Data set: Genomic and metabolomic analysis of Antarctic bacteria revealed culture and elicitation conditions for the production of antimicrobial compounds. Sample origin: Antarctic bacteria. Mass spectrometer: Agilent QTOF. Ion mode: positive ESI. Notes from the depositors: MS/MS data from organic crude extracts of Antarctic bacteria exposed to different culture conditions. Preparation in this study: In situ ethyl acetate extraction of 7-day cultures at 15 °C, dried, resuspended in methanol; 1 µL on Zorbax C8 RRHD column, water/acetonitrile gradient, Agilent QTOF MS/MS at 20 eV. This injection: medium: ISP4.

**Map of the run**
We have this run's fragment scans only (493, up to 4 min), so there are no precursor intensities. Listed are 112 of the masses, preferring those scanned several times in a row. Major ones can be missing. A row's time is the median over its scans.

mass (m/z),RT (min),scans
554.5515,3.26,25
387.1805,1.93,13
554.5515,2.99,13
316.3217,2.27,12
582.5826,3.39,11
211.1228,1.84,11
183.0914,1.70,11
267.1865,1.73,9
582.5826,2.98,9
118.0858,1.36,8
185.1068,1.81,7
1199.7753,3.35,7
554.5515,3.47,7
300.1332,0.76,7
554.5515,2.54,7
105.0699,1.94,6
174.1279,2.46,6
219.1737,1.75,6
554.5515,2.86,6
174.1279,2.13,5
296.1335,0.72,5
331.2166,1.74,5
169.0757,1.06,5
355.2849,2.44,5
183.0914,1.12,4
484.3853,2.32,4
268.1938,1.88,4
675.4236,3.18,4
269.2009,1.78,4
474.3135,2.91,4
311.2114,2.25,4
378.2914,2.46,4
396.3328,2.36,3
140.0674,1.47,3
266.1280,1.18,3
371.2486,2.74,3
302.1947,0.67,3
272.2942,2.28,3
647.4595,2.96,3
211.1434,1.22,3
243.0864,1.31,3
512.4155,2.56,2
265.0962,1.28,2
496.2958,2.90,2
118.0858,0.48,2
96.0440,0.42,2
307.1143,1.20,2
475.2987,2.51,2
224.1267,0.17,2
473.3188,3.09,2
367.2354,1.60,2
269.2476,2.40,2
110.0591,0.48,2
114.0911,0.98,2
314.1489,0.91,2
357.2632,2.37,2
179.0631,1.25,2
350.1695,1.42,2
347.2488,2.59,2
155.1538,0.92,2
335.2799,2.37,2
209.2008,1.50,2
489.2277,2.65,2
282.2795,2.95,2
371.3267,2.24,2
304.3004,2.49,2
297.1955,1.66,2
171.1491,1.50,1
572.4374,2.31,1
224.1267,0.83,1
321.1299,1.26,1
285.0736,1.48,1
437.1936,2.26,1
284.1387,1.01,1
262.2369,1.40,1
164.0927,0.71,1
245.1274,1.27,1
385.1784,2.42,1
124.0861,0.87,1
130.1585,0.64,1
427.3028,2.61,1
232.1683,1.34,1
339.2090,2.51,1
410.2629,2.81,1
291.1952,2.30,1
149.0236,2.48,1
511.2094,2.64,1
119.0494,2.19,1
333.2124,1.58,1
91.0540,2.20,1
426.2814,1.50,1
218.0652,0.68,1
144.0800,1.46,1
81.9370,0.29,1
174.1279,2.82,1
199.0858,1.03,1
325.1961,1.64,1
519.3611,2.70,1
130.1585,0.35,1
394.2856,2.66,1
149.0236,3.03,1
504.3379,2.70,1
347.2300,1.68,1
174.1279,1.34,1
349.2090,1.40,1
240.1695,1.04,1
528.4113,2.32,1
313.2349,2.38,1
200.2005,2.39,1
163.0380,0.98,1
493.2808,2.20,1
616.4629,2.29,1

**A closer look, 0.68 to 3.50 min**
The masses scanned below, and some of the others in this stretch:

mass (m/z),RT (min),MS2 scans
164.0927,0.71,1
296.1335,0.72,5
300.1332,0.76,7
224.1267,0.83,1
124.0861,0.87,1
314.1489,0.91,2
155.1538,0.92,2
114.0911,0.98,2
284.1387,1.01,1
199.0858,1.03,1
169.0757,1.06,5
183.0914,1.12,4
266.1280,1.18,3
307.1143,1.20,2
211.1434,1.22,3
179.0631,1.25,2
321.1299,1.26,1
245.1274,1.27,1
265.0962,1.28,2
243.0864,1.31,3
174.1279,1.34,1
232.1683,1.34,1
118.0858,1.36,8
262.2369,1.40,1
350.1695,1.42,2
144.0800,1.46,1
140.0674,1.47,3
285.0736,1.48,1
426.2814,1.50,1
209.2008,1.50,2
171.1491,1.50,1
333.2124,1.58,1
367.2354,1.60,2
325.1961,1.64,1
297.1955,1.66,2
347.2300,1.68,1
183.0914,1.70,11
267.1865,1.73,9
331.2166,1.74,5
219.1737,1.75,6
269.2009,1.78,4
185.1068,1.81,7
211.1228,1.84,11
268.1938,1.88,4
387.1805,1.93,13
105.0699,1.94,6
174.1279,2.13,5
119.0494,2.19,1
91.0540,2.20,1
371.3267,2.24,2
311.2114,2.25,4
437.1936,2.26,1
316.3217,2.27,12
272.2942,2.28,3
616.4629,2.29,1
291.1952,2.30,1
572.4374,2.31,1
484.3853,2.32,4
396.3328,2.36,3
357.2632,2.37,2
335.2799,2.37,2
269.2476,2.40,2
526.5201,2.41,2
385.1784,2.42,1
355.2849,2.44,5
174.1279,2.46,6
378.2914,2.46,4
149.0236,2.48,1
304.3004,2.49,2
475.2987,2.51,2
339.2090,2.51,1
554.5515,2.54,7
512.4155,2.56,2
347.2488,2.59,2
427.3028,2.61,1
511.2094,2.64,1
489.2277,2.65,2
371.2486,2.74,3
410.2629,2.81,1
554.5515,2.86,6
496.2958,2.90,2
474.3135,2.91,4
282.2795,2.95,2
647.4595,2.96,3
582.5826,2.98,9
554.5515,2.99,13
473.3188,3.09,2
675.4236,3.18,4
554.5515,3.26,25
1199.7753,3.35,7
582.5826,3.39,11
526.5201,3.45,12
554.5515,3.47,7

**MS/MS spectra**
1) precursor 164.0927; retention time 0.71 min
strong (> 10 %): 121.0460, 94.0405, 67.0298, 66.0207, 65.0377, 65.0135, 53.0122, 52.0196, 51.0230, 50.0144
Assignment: Tentative composition C7H10N5+.
Peak assignments:
- 94.0405 C4H4N3+ (C3H6N2 lost)
- 67.0298 C3H3N2+ (C4H7N3 lost)
- 65.0135 C3HN2+ (C4H9N3 lost)
- 53.0122 C2HN2+ (C5H9N3 lost)
- 52.0196 C3H2N+ (C4H8N4 lost)
- 51.0230 C4H3+ (C3H7N5 lost)

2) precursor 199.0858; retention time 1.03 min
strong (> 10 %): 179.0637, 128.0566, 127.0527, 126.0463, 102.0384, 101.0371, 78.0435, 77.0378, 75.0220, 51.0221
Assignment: C12H11N2O+; most likely C12H10N2O as [M+H]+. No structure assigned.
Peak assignments:
- 127.0527 C10H7+ (C2H4N2O lost)
- 101.0371 C8H5+ (C4H6N2O lost)
- 77.0378 C6H5+ (C6H6N2O lost)
- 51.0221 C4H3+ (C8H8N2O lost)

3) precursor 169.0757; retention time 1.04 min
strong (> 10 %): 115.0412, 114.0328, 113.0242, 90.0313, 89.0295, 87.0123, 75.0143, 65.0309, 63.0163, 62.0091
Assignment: Ion formula C11H9N2+; adduct and structure open. This scan alone may not settle the call. Much of the strong signal is not assigned to this ion.

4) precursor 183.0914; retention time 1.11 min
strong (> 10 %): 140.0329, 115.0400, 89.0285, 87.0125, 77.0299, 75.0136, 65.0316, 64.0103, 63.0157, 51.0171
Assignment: Tentative composition C12H11N2+. This scan alone may not settle the call. Much of the strong signal is not assigned to this ion.

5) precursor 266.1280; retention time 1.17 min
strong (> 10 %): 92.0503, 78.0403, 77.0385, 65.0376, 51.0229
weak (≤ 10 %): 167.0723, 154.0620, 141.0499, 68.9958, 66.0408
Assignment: C16H16N3O+; most likely C16H15N3O as [M+H]+. No structure assigned.
Peak assignments:
- 92.0503 C6H6N+ (C10H10N2O lost)
- 77.0385 C6H5+ (C10H11N3O lost)
- 65.0376 C5H5+
- 51.0229 C4H3+

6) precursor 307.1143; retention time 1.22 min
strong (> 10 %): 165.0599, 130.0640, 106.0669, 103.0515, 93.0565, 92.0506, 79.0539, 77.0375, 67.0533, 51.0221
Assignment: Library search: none. Formula: undetermined.

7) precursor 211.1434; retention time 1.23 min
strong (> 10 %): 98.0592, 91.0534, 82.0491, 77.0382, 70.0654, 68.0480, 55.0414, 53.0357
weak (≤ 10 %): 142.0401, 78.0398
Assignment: C11H19N2O2+; most likely C11H18N2O2 as [M+H]+. No structure assigned.
Peak assignments:
- 98.0592 C5H8NO+ (C6H11NO lost)
- 91.0534 C7H7+ (C4H12N2O2 lost)
- 77.0382 C6H5+ (C5H14N2O2 lost)
- 70.0654 C4H8N+ (C7H11NO2 lost)
- 68.0480 C4H6N+ (C7H13NO2 lost)

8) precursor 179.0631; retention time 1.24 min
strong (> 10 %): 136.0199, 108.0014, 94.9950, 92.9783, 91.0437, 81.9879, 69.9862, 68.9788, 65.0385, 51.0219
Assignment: Tentative composition C9H11N2S+.
Peak assignments:
- 136.0199 C7H6NS+ (C2H5N lost)
- 94.9950 C5H3S+ (C4H8N2 lost)
- 68.9788 C3HS+ (C6H10N2 lost)
- 65.0385 C5H5+ (C4H6N2S lost)
- 51.0219 C4H3+ (C5H8N2S lost)

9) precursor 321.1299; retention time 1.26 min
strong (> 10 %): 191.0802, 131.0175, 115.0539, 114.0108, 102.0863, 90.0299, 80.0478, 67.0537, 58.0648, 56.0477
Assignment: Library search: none. Formula: undetermined. Low-mass fragments fit 58.0648 C3H8N+, 56.0477 C3H6N+.

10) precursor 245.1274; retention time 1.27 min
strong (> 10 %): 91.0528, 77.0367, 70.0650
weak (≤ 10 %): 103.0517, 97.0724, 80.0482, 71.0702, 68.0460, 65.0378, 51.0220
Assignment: Tentatively cyclo(L-Phe-D-Pro), O=C1NC(Cc2ccccc2)C(=O)N2CCCC12 or a related isomer (C14H16N2O2, [M+H]+).
Peak assignments:
- 91.0528 C7H7+ (C7H10N2O2 lost)
- 80.0482 C5H6N+ (C9H11NO2 lost)
- 77.0367 C6H5+ (C8H12N2O2 lost)
- 70.0650 C4H8N+ (C10H9NO2 lost)
- 65.0378 C5H5+ (C9H12N2O2 lost)
- 51.0220 C4H3+ (C10H14N2O2 lost)

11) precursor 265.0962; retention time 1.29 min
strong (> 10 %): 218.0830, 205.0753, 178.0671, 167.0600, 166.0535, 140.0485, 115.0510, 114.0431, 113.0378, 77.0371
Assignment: C16H13N2O2+; most likely C16H12N2O2 as [M+H]+. No structure assigned.
Peak assignments:
- 205.0753 C14H9N2+ (C2H4O2 lost)
- 167.0600 C11H7N2+ (C5H6O2 lost)
- 140.0485 C10H6N+ (C6H7NO2 lost)
- 115.0510 C4H7N2O2+ (C12H6 lost)
- 113.0378 C9H5+ (C7H8N2O2 lost)
- 77.0371 C6H5+ (C10H8N2O2 lost)
Ranked candidates for C16H12N2O2 [M+H]+:
- Perlolyrine, OCc1ccc(-c2nccc3c2[nH]c2ccccc23)o1: 47%
- OCc1ccc(-c2nccc3[nH]c4ccccc4c23)o1: 6%
- not listed: 47%

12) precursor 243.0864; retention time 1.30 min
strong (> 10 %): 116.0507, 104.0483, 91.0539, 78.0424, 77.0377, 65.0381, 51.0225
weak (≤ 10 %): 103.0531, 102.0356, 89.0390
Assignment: Formula C12H10N4O2, ion [M+H]+. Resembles lumichrome (Cc1cc2nc3[nH]c(=O)[nH]c(=O)c3nc2cc1C) but not peak for peak; possibly an isomer.
Peak assignments:
- 116.0507 C8H6N+ (C4H5N3O2 lost)
- 104.0483 C7H6N+ (C5H5N3O2 lost)
- 103.0531 C8H7+ (C4H4N4O2 lost)
- 91.0539 C7H7+ (C5H4N4O2 lost)
- 89.0390 C7H5+ (C5H6N4O2 lost)
- 77.0377 C6H5+ (C6H6N4O2 lost)
- 65.0381 C5H5+ (C7H6N4O2 lost)
- 51.0225 C4H3+ (C8H8N4O2 lost)

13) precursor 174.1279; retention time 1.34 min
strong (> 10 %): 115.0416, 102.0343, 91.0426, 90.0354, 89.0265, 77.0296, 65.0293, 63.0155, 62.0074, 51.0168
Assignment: Tentative composition C12H16N+. This scan alone may not settle the call. Much of the strong signal is not assigned to this ion.

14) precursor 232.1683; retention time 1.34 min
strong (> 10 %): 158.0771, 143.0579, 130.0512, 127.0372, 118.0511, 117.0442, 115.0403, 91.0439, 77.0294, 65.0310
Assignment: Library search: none. Formula: undetermined.

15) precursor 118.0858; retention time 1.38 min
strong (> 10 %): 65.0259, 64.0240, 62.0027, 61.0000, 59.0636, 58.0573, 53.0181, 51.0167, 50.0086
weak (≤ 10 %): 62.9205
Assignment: Ion formula C5H12NO2+; adduct and structure open. This scan alone may not settle the call. Much of the strong signal is not assigned to this ion.

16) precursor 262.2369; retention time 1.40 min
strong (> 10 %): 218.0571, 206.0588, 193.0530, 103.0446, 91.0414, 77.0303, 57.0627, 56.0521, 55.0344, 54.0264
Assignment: Tentative composition C14H32NO3+. This scan alone may not settle the call. Much of the strong signal is not assigned to this ion.

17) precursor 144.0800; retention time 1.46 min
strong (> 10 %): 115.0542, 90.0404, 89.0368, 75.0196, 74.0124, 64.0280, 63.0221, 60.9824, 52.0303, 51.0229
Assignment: Ion formula C10H10N+; adduct and structure open.
Peak assignments:
- 115.0542 C9H7+ (CH3N lost)
- 89.0368 C7H5+ (C3H5N lost)
- 63.0221 C5H3+ (C5H7N lost)
- 51.0229 C4H3+ (C6H7N lost)

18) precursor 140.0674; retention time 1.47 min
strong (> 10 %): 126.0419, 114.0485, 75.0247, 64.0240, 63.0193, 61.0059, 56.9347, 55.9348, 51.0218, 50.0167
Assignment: Ion formula C5H11NNaO2+; adduct and structure open. This ion alone may not settle the call. Much of the strong signal is not assigned to this ion.

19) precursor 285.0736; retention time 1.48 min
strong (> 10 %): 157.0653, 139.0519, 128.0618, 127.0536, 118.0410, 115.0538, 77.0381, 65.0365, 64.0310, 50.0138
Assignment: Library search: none. Formula: undetermined.

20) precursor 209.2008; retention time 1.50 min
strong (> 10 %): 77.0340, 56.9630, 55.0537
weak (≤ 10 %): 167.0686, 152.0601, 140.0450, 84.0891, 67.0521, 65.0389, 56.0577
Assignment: Ion formula C13H25N2+; adduct and structure open. This scan alone may not settle the call.
Peak assignments:
- 65.0389 C5H5+ (C8H20N2 lost)
- 55.0537 C4H7+ (C9H18N2 lost)

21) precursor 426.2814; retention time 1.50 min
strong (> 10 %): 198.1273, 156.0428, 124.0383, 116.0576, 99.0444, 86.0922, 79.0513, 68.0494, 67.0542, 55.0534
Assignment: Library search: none. Formula: undetermined. Low-mass fragments fit 68.0494 C4H6N+, 67.0542 C5H7+, 55.0534 C4H7+.

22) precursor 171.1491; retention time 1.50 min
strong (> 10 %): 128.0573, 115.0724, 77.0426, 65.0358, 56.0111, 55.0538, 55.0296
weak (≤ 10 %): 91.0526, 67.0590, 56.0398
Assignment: C9H19N2O+; most likely C9H18N2O as [M+H]+. No structure assigned. This scan alone may not settle the call.
Peak assignments:
- 91.0526 C7H7+
- 55.0538 C4H7+ (C5H12N2O lost)
- 55.0296 C2H3N2+ (C7H16O lost)

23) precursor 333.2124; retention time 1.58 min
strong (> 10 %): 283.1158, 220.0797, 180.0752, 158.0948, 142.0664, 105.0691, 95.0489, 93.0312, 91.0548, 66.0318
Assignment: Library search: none. Formula: undetermined. Low-mass fragments fit 91.0548 C7H7+.

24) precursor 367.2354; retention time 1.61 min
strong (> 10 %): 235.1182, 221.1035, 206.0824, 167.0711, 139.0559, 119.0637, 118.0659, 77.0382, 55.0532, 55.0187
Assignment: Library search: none. Formula: undetermined. Low-mass fragments fit 55.0532 C4H7+, 55.0187 C3H3O+.

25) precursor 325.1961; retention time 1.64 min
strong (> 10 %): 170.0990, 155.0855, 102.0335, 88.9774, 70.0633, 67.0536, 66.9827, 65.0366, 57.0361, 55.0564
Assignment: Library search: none. Formula: undetermined. Low-mass fragments fit 155.0855 C12H11+, 70.0633 C4H8N+.

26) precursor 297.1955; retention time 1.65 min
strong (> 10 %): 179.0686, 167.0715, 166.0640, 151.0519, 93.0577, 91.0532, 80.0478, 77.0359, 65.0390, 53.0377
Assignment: C19H25N2O+; most likely C19H24N2O as [M+H]+. No structure assigned.
Peak assignments:
- 166.0640 C12H8N+ (C7H17NO lost)
- 91.0532 C7H7+
- 80.0478 C5H6N+
- 65.0390 C5H5+
- 53.0377 C4H5+

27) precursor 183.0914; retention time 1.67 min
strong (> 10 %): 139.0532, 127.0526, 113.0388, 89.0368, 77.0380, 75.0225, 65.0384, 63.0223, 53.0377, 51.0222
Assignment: C12H11N2+; most likely C12H10N2 as [M+H]+. No structure assigned.
Peak assignments:
- 139.0532 C11H7+ (CH4N2 lost)
- 127.0526 C10H7+ (C2H4N2 lost)
- 113.0388 C9H5+ (C3H6N2 lost)
- 89.0368 C7H5+ (C5H6N2 lost)
- 77.0380 C6H5+ (C6H6N2 lost)
- 65.0384 C5H5+ (C7H6N2 lost)
- 63.0223 C5H3+ (C7H8N2 lost)
- 53.0377 C4H5+ (C8H6N2 lost)
- 51.0222 C4H3+ (C8H8N2 lost)
Ranked candidates for C12H10N2 [M+H]+:
- 5,10-dihydrophenazine, c1ccc2c(c1)Nc1ccccc1N2: 7%
- 9H-carbazol-3-amine, Nc1ccc2[nH]c3ccccc3c2c1: 5%
- not listed: 88%

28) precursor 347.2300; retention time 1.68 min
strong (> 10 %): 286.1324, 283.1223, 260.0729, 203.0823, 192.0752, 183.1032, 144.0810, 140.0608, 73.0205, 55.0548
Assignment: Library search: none. Tentative formulas, best first: C20H31N2O3+, score 0.08. Low-mass fragments fit 144.0810 C10H10N+, 55.0548 C4H7+.

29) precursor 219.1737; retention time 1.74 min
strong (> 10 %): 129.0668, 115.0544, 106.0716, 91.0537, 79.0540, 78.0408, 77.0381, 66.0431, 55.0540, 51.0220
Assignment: Ion formula C15H23O+; adduct and structure open.
Peak assignments:
- 115.0544 C9H7+
- 91.0537 C7H7+ (C8H16O lost)
- 79.0540 C6H7+ (C9H16O lost)
- 77.0381 C6H5+ (C9H18O lost)
- 55.0540 C4H7+ (C11H16O lost)
- 51.0220 C4H3+ (C11H20O lost)

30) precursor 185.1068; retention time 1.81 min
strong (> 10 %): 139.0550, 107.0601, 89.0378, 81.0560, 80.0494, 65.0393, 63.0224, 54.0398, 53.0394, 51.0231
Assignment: C12H13N2+; most likely C12H12N2 as [M+H]+. No structure assigned.
Peak assignments:
- 139.0550 C11H7+ (CH6N2 lost)
- 107.0601 C6H7N2+ (C6H6 lost)
- 89.0378 C7H5+ (C5H8N2 lost)
- 80.0494 C5H6N+ (C7H7N lost)
- 65.0393 C5H5+ (C7H8N2 lost)
- 63.0224 C5H3+ (C7H10N2 lost)
- 53.0394 C4H5+ (C8H8N2 lost)
- 51.0231 C4H3+ (C8H10N2 lost)

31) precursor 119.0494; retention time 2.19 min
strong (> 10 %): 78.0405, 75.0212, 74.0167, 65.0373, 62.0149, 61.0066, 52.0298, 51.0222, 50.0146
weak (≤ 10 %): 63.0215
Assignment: Ion formula C8H7O+; adduct and structure open.
Peak assignments:
- 65.0373 C5H5+ (C3H2O lost)
- 63.0215 C5H3+ (C3H4O lost)
- 51.0222 C4H3+ (C4H4O lost)

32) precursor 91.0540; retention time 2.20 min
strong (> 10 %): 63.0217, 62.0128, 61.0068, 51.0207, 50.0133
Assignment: Tentative composition C7H7+.
Peak assignments:
- 63.0217 C5H3+ (C2H4 lost)

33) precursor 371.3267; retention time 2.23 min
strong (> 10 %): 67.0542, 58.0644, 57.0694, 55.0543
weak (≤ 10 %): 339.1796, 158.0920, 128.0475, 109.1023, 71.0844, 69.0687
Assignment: Ion formula C21H43N2O3+; adduct and structure open.
Peak assignments:
- 109.1023 C8H13+
- 71.0844 C5H11+
- 69.0687 C5H9+
- 67.0542 C5H7+
- 58.0644 C3H8N+
- 57.0694 C4H9+
- 55.0543 C4H7+

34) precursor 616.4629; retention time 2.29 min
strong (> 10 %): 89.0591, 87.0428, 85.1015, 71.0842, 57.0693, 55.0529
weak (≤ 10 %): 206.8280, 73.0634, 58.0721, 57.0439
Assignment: C30H66NO11+; most likely C30H62O11 as [M+NH4]+. No structure assigned.
Peak assignments:
- 89.0591 C4H9O2+
- 87.0428 C4H7O2+
- 85.1015 C6H13+
- 73.0634 C4H9O+
- 71.0842 C5H11+
- 57.0693 C4H9+
- 55.0529 C4H7+
Ranked candidates for C30H62O11 [M+NH4]+:
- CCCCCCCCCCOCCOCCOCCOCCOCCOCCOCCOCCOCCOCCO: 49%
- not listed: 51%

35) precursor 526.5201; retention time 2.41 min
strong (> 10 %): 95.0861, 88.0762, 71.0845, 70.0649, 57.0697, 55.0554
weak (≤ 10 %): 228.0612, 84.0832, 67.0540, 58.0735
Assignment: Ion formula C33H68NO3+; adduct and structure open.
Peak assignments:
- 95.0861 C7H11+
- 71.0845 C5H11+
- 67.0540 C5H7+
- 57.0697 C4H9+
- 55.0554 C4H7+

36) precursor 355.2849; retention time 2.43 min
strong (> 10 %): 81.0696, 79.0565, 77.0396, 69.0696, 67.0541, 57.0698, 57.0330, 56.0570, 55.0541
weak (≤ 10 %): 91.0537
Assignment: Ion formula C21H39O4+; adduct and structure open.
Peak assignments:
- 91.0537 C7H7+
- 81.0696 C6H9+
- 77.0396 C6H5+
- 69.0696 C5H9+
- 67.0541 C5H7+
- 57.0698 C4H9+
- 57.0330 C3H5O+
- 55.0541 C4H7+

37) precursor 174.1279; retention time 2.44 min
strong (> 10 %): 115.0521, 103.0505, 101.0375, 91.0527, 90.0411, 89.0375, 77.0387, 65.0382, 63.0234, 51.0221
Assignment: Ion formula C12H16N+; adduct and structure open.
Peak assignments:
- 101.0375 C8H5+ (C4H11N lost)
- 91.0527 C7H7+ (C5H9N lost)
- 89.0375 C7H5+ (C5H11N lost)
- 77.0387 C6H5+ (C6H11N lost)
- 65.0382 C5H5+ (C7H11N lost)
- 63.0234 C5H3+ (C7H13N lost)
- 51.0221 C4H3+ (C8H13N lost)

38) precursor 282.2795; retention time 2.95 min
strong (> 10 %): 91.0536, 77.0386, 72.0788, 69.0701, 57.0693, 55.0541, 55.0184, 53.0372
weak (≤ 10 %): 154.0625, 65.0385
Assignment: Ion formula C18H36NO+; adduct and structure open. May be an in-source fragment.
Peak assignments:
- 91.0536 C7H7+
- 77.0386 C6H5+
- 69.0701 C5H9+
- 65.0385 C5H5+
- 57.0693 C4H9+
- 55.0541 C4H7+
- 55.0184 C3H3O+
- 53.0372 C4H5+

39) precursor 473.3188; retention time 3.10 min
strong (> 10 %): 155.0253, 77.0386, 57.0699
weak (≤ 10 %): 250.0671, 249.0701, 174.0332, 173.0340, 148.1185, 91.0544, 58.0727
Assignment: Ion formula C29H46O3P+; adduct and structure open.
Peak assignments:
- 173.0340 C7H10O3P+
- 91.0544 C7H7+
- 77.0386 C6H5+
- 57.0699 C4H9+

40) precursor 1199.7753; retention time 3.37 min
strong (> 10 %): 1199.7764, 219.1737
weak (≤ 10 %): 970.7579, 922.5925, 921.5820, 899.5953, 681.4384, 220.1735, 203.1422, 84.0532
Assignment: [M+Na]+ of C73H108O12: Antioxidant 1010, CC(C)(C)c1cc(CCC(=O)OCC(COC(=O)CCc2cc(C(C)(C)C)c(O)c(C(C)(C)C)c2)(COC(=O)CCc2cc(C(C)(C)C)c(O)c(C(C)(C)C)c2)COC(=O)CCc2cc(C(C)(C)C)c(O)c(C(C)(C)C)c2)cc(C(C)(C)C)c1O.
Peak assignments:
- 1199.7764 C73H108NaO12+ precursor
- 219.1737 C15H23O+ (*Cc1cc(C(C)(C)C)c(O)c(C(C)(C)C)c1)
- 203.1422 C14H19O+
Ranked candidates for C73H108O12 [M+Na]+:
- Antioxidant 1010, CC(C)(C)c1cc(CCC(=O)OCC(COC(=O)CCc2cc(C(C)(C)C)c(O)c(C(C)(C)C)c2)(COC(=O)CCc2cc(C(C)(C)C)c(O)c(C(C)(C)C)c2)COC(=O)CCc2cc(C(C)(C)C)c(O)c(C(C)(C)C)c2)cc(C(C)(C)C)c1O: 91%
- not listed: 9%

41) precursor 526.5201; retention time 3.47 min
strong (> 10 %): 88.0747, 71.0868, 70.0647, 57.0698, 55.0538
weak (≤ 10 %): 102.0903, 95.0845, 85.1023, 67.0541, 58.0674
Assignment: Ion formula C33H68NO3+; adduct and structure open.
Peak assignments:
- 95.0845 C7H11+
- 85.1023 C6H13+
- 71.0868 C5H11+
- 67.0541 C5H7+
- 57.0698 C4H9+
- 55.0538 C4H7+

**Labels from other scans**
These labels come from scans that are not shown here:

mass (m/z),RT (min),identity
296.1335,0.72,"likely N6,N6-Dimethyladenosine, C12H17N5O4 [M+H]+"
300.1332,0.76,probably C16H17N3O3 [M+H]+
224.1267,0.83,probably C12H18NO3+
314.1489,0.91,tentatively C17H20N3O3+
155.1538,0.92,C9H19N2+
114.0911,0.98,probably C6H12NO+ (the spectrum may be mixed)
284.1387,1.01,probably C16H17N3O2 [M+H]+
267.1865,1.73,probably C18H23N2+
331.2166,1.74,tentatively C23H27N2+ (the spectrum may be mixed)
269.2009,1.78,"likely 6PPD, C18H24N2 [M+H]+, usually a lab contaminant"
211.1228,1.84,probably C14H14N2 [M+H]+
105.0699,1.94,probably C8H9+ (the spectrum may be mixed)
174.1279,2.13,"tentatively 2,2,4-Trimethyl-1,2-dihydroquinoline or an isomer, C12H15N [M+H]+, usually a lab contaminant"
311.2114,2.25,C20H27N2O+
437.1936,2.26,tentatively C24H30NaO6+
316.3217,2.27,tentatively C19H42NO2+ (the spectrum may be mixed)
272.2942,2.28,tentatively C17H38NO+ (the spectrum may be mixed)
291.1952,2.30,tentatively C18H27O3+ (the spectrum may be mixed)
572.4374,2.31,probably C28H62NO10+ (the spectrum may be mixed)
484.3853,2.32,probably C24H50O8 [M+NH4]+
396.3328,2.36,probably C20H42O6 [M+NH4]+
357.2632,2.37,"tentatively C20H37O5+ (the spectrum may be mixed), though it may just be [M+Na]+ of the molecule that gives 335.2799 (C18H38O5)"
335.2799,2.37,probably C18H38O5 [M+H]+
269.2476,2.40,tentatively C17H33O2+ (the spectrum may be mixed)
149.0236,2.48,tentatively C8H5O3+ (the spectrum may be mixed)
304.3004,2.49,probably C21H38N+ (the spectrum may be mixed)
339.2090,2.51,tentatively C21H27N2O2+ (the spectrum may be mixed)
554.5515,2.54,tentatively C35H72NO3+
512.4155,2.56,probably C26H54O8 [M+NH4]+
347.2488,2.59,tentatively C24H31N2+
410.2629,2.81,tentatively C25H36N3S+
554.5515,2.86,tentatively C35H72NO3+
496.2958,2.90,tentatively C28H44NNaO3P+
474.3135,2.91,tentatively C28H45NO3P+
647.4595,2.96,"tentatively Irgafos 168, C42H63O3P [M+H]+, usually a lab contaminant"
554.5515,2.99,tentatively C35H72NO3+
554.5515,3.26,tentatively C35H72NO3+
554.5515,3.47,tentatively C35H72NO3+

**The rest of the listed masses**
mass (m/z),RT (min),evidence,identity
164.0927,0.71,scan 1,tentatively C7H10N5+
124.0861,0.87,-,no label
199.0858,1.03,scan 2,probably C12H10N2O [M+H]+
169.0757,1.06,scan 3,probably C11H9N2+ (the spectrum may be mixed)
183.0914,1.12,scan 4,tentatively C12H11N2+ (the spectrum may be mixed)
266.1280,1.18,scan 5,probably C16H15N3O [M+H]+
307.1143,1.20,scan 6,no label
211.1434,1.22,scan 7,probably C11H18N2O2 [M+H]+
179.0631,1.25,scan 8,tentatively C9H11N2S+
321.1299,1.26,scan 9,no label
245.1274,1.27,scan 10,"tentatively cyclo(L-Phe-D-Pro) or an isomer, C14H16N2O2 [M+H]+"
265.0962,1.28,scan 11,probably C16H12N2O2 [M+H]+
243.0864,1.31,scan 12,"tentatively lumichrome or an isomer, C12H10N4O2 [M+H]+"
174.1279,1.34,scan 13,tentatively C12H16N+ (the spectrum may be mixed)
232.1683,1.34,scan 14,no label
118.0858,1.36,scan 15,probably C5H12NO2+ (the spectrum may be mixed)
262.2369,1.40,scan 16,tentatively C14H32NO3+ (the spectrum may be mixed)
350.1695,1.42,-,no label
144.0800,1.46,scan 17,C10H10N+
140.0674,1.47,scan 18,probably C5H11NNaO2+ (the spectrum may be mixed)
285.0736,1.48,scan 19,no label
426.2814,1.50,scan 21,no label
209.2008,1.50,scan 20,probably C13H25N2+
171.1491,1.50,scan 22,probably C9H18N2O [M+H]+
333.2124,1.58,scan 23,no label
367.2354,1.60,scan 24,no label
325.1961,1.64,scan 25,no label
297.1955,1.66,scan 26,probably C19H24N2O [M+H]+
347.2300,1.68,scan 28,no label
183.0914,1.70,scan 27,probably C12H10N2 [M+H]+
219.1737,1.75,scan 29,C15H23O+
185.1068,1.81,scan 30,probably C12H12N2 [M+H]+
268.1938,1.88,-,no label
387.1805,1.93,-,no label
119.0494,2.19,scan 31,C8H7O+
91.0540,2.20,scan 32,tentatively C7H7+
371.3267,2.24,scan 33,C21H43N2O3+
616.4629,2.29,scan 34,probably C30H62O11 [M+NH4]+
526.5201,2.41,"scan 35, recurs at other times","C33H68NO3+ (perhaps background, or a peak's tail)"
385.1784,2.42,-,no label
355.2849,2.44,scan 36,C21H39O4+
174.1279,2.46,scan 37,C12H16N+
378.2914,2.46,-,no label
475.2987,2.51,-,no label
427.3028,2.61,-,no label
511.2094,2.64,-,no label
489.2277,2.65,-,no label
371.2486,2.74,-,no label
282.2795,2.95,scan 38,C18H36NO+
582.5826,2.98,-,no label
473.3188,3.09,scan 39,C29H46O3P+
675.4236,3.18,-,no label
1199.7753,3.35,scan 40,"Antioxidant 1010, C73H108O12 [M+Na]+, usually a lab contaminant"
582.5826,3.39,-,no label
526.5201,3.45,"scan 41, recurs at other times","C33H68NO3+ (perhaps background, or a peak's tail)"